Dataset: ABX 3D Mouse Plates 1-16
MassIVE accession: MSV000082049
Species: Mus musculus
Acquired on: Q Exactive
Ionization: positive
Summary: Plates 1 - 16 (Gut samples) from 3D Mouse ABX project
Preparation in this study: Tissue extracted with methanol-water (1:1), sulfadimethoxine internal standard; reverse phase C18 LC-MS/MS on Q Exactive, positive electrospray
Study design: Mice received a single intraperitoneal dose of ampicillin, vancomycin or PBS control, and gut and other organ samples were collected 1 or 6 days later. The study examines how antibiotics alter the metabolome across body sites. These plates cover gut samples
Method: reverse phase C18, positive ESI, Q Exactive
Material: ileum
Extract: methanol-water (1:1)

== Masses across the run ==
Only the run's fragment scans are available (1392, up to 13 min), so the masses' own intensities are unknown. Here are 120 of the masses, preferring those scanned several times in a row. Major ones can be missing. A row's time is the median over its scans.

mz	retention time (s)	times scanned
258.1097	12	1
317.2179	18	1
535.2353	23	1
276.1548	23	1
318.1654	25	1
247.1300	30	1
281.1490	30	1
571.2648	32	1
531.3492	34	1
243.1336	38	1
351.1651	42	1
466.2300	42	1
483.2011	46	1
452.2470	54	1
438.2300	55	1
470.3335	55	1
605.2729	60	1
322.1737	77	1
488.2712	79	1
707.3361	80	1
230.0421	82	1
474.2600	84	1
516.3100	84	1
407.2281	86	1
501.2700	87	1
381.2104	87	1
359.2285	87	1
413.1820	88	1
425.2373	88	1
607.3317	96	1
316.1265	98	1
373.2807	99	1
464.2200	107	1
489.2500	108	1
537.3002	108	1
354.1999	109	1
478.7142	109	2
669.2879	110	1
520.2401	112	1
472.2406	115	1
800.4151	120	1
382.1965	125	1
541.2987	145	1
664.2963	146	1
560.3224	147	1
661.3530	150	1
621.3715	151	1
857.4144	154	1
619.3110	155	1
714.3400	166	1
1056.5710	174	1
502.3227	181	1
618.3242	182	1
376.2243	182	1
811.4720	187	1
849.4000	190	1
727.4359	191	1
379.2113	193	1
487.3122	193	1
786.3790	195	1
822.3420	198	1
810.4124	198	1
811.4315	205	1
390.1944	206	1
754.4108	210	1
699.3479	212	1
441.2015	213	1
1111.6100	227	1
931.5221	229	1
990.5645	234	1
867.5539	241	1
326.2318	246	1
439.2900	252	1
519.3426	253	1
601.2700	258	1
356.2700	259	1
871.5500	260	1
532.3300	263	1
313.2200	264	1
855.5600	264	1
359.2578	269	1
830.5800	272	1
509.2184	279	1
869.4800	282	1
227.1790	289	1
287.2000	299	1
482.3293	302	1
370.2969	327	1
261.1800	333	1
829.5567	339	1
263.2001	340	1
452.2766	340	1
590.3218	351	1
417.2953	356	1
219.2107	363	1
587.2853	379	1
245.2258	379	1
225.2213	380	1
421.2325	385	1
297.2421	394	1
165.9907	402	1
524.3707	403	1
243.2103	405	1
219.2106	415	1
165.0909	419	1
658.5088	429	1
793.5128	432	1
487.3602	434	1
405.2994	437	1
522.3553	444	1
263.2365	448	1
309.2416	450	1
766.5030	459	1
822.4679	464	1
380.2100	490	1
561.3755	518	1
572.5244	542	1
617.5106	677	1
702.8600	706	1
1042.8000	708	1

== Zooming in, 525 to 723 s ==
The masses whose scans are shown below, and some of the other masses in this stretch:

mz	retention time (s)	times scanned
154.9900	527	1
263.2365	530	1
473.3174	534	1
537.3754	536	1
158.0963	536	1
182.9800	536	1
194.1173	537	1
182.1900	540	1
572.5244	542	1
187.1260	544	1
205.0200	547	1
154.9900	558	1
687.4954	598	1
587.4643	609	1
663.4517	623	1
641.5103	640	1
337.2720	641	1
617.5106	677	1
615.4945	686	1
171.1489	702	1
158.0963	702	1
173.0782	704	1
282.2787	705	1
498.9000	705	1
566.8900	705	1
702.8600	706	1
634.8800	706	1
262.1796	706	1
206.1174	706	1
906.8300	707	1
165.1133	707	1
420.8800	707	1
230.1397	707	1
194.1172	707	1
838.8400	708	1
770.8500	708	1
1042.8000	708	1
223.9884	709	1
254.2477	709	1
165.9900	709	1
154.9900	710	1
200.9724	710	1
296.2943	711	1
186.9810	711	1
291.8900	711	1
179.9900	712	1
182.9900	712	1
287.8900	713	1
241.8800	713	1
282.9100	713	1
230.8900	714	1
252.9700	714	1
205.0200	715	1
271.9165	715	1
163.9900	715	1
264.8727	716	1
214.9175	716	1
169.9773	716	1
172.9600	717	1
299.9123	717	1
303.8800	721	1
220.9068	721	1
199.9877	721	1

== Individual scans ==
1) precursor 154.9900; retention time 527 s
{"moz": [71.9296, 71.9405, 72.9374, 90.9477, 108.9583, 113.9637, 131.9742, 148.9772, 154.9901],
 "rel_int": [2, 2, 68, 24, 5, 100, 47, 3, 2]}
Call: Reads as inorganic or metal-containing ion. (p = 0.80)

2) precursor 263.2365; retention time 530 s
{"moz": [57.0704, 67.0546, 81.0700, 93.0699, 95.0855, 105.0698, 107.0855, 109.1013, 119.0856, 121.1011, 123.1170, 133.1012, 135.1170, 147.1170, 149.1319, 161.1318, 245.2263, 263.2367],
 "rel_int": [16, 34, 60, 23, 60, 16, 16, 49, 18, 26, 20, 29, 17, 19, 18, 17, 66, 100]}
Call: Neutral losses: H2O to 245.2263. Assigned ions: 245.2263 C18H29+, 109.1013 C8H13+, 95.0855 C7H11+, 81.0700 C6H9+. Ion formula C18H31O+; adduct and structure open. (p = 1.00) Class: Fatty Acyls.

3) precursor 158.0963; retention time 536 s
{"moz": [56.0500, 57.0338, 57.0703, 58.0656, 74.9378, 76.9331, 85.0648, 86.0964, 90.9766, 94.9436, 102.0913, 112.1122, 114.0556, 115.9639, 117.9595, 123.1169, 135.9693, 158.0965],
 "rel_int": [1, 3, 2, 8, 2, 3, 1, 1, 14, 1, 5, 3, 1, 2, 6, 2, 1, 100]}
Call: Reads as inorganic or metal-containing ion. A better scan would help confirm this. (p = 0.78)

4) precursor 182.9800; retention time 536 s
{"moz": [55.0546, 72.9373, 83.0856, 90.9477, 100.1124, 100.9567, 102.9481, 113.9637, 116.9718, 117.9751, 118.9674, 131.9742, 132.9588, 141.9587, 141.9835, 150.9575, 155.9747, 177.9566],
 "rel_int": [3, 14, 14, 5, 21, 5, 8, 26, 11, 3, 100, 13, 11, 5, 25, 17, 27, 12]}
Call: Reads as inorganic or metal-containing ion. (p = 0.80)

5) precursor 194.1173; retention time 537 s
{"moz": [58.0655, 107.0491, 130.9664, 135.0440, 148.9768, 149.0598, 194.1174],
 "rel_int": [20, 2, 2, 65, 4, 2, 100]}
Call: Neutral losses: C3H9N to 135.0440. Assigned product ions: 135.0440 C8H7O2+, 58.0655 C3H8N+. Tentatively (4-carboxyphenyl)methyl-trimethylazanium, C[N+](C)(C)Cc1ccc(C(=O)O)cc1 (C11H16NO2, [M]+). (p = 0.57).
Structure candidates for C11H16NO2 [M]+, most likely first: (4-carboxyphenyl)methyl-trimethylazanium, C[N+](C)(C)Cc1ccc(C(=O)O)cc1 0.57; (3-carboxyphenyl)methyl-trimethylazanium, C[N+](C)(C)Cc1cccc(C(=O)O)c1 0.06; none of these 0.37

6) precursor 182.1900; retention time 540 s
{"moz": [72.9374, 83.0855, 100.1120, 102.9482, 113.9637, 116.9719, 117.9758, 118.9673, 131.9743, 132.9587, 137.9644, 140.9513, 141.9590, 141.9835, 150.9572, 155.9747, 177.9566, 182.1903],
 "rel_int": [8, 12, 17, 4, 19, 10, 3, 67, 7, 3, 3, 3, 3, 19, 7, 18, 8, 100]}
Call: Assigned ions: 100.1120 C6H14N+, 83.0855 C6H11+. Ion formula C12H24N+; adduct and structure open.

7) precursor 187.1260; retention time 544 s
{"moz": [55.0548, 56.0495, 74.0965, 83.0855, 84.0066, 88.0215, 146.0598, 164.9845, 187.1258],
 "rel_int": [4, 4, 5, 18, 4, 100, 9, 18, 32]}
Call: Fragment formulas: 88.0215 C3H6NS+, 83.0855 C6H11+, 74.0965 C4H12N+, 56.0495 C3H6N+, 55.0548 C4H7+. [M+H]+ of C9H18N2S, probably 3-cyclohexyl-1,1-dimethylthiourea, CN(C)C(=S)NC1CCCCC1. (p = 0.76).
Structure candidates for C9H18N2S [M+H]+, most likely first: 3-cyclohexyl-1,1-dimethylthiourea, CN(C)C(=S)NC1CCCCC1 0.76; none of these 0.24

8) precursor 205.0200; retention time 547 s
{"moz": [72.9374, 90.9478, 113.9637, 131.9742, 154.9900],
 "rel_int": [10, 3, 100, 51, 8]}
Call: Reads as inorganic or metal-containing ion. (p = 0.80)

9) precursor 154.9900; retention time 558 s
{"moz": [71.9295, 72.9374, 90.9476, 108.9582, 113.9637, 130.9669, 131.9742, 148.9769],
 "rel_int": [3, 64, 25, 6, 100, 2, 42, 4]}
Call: Reads as inorganic or metal-containing ion. (p = 0.80)

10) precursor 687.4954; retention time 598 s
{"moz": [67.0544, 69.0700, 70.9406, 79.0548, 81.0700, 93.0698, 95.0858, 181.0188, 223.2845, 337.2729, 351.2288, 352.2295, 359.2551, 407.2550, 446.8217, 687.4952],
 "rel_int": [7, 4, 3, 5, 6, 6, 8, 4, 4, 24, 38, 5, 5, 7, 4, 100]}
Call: Ion formula probably C43H68NaO5+.

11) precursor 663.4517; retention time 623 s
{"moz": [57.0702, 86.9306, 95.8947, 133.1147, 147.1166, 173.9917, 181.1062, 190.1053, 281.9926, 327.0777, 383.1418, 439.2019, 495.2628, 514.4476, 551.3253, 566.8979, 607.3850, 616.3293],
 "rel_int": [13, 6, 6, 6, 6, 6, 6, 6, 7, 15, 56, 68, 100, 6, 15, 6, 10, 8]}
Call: Ion formula C42H64O4P+; adduct and structure open. (p = 0.96) Class: Organic phosphoric acids and derivatives. A better scan would help confirm this.

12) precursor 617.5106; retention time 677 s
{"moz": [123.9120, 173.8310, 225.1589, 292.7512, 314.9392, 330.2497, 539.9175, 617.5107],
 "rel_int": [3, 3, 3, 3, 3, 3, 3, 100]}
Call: Reads as inorganic or metal-containing ion. (p = 0.65)

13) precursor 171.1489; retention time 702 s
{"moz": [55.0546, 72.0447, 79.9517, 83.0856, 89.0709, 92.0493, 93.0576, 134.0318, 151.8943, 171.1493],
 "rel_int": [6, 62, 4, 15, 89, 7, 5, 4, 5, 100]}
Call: Assigned ions: 92.0493 C6H6N+, 89.0709 C3H9N2O+, 83.0856 C6H11+, 72.0447 C3H6NO+, 55.0546 C4H7+. Likely formula C9H18N2O ([M+H]+, ion C9H19N2O+). (p = 0.89).
Structure candidates for C9H18N2O [M+H]+, most likely first: 3-Cyclohexyl-1,1-dimethylurea, CN(C)C(=O)NC1CCCCC1 0.28; none of these 0.72

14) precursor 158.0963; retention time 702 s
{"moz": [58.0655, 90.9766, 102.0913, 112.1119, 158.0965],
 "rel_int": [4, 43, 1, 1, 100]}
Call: Ion formula probably C11H12N+. Possibly formed in the source.

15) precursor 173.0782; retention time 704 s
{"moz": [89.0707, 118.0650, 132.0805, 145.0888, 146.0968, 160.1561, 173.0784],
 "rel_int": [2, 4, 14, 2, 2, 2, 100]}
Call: Reads as inorganic or metal-containing ion. A better scan would help confirm this. (p = 0.78)

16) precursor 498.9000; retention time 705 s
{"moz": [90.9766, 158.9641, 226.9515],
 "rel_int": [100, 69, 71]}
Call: Reads as salt cluster ion. (p = 0.96)

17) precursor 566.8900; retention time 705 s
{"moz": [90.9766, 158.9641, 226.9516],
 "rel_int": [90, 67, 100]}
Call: Reads as salt cluster ion. (p = 0.80)

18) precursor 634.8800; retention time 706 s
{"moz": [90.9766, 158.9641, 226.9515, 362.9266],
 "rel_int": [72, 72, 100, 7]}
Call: Reads as salt cluster ion. (p = 0.80)

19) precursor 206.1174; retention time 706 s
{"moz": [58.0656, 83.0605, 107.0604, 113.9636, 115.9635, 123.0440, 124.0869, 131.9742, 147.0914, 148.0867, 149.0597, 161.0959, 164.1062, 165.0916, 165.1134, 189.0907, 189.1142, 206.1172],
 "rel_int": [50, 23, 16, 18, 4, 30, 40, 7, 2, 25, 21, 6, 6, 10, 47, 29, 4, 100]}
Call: Neutral losses: NH3 to 189.0907, C2H2O to 164.1062, CH3NO to 161.0959. Ion formula C12H16NO2+; adduct and structure open. A better scan would help confirm this.

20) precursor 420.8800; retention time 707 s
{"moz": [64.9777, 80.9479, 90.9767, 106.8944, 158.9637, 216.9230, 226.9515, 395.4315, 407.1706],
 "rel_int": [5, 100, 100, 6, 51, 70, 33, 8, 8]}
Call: Reads as inorganic or metal-containing ion. (p = 0.80)

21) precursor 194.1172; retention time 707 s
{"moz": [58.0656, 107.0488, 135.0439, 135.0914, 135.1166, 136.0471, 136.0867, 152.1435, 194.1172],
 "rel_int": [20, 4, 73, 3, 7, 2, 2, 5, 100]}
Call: Neutral losses: C3H9N to 135.0439. Peaks explained: 135.1166 C10H15+, 135.0439 C8H7O2+, 107.0488 C7H7O+, 58.0656 C3H8N+. Tentatively (4-carboxyphenyl)methyl-trimethylazanium, C[N+](C)(C)Cc1ccc(C(=O)O)cc1 (C11H16NO2, [M]+). (p = 0.57).
Structure candidates for C11H16NO2 [M]+, most likely first: (4-carboxyphenyl)methyl-trimethylazanium, C[N+](C)(C)Cc1ccc(C(=O)O)cc1 0.57; (3-carboxyphenyl)methyl-trimethylazanium, C[N+](C)(C)Cc1cccc(C(=O)O)c1 0.06; none of these 0.37

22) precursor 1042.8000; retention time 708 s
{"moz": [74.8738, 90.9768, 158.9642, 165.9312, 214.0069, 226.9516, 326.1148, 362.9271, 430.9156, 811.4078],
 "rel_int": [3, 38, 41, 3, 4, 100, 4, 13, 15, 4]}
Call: Reads as salt cluster ion. (p = 0.90)

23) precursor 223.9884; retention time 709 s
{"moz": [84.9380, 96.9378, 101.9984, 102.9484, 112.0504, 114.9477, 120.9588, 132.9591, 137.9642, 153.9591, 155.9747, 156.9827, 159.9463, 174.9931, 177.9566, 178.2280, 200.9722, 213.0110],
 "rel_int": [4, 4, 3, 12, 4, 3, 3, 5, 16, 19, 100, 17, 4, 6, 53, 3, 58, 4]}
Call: Reads as inorganic or metal-containing ion. (p = 0.80)

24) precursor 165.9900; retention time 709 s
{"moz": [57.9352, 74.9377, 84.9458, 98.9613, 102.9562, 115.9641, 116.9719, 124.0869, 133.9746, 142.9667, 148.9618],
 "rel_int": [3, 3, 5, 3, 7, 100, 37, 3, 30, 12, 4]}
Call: Reads as inorganic or metal-containing ion. (p = 0.80)

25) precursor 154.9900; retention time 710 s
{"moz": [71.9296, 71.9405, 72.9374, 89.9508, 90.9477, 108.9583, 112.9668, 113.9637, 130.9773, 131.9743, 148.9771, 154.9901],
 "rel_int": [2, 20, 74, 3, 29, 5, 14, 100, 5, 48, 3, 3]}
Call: Reads as inorganic or metal-containing ion. (p = 0.80)

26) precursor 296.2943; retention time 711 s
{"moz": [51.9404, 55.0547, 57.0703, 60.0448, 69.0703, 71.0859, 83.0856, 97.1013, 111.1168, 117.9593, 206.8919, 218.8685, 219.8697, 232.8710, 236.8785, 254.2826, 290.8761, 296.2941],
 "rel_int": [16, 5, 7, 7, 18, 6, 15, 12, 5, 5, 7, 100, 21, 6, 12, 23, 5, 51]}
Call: Ion formula C19H38NO+; adduct and structure open. A better scan would help confirm this. Some main peaks are unassigned, so the spectrum may be mixed.

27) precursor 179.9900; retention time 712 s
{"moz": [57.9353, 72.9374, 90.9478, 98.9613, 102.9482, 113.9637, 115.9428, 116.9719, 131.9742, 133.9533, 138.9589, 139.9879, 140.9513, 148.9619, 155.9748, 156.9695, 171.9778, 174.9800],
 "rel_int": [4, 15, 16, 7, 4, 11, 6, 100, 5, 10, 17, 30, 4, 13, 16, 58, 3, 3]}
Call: Reads as inorganic or metal-containing ion. (p = 0.80)

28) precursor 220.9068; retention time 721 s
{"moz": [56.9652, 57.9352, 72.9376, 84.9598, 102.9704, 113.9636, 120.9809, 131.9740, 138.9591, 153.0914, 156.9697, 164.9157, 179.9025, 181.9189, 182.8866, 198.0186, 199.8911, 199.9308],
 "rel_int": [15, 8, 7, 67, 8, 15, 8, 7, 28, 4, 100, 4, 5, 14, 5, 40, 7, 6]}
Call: Reads as inorganic or metal-containing ion. (p = 0.80)

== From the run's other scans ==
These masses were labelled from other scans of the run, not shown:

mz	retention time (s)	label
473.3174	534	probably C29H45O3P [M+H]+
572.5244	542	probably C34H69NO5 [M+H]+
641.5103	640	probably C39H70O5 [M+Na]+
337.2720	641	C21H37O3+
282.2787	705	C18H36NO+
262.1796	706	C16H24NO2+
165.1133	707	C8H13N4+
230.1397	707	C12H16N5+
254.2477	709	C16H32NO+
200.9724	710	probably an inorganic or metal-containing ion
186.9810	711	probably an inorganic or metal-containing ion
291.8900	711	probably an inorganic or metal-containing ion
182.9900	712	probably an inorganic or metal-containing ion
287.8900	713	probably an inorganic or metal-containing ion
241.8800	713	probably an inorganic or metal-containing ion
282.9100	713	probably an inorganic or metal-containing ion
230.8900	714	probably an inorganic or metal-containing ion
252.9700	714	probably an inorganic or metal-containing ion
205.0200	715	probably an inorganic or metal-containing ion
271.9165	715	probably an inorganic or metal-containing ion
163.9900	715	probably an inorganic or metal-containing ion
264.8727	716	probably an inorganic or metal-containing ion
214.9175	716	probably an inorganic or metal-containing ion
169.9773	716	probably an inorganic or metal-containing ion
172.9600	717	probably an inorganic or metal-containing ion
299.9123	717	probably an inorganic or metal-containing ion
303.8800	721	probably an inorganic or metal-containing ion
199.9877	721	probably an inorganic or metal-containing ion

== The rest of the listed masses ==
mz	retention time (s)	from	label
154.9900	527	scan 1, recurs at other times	probably an inorganic or metal-containing ion (perhaps background, or a peak's tail)
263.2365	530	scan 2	C18H31O+
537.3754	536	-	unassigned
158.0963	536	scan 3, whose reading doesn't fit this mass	unassigned
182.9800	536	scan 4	probably an inorganic or metal-containing ion
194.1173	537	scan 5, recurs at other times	tentatively (4-carboxyphenyl)methyl-trimethylazanium, C11H16NO2 [M]+, usually a lab contaminant (perhaps background, or a peak's tail)
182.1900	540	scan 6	probably C12H24N+
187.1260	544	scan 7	likely 3-cyclohexyl-1,1-dimethylthiourea, C9H18N2S [M+H]+
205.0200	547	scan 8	probably an inorganic or metal-containing ion
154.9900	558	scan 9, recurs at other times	probably an inorganic or metal-containing ion (perhaps background, or a peak's tail)
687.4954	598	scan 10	tentatively C43H68NaO5+
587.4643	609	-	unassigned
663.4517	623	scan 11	probably C42H64O4P+
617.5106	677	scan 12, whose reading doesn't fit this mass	unassigned
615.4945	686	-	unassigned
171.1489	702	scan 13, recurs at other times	probably C9H18N2O [M+H]+ (perhaps background, or a peak's tail)
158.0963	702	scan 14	tentatively C11H12N+
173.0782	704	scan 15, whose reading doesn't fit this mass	unassigned
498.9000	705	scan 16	probably a salt cluster ion
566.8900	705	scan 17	probably a salt cluster ion
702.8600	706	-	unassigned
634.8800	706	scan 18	probably a salt cluster ion
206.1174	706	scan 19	probably C12H16NO2+
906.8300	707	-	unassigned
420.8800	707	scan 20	probably an inorganic or metal-containing ion
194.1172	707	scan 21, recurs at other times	tentatively (4-carboxyphenyl)methyl-trimethylazanium, C11H16NO2 [M]+, usually a lab contaminant (perhaps background, or a peak's tail)
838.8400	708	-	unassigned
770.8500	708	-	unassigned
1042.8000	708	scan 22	probably a salt cluster ion
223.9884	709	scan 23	probably an inorganic or metal-containing ion
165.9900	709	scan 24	probably an inorganic or metal-containing ion
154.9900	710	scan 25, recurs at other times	probably an inorganic or metal-containing ion (perhaps background, or a peak's tail)
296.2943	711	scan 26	probably C19H38NO+ (the spectrum may be mixed)
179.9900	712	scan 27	probably an inorganic or metal-containing ion
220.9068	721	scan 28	probably an inorganic or metal-containing ion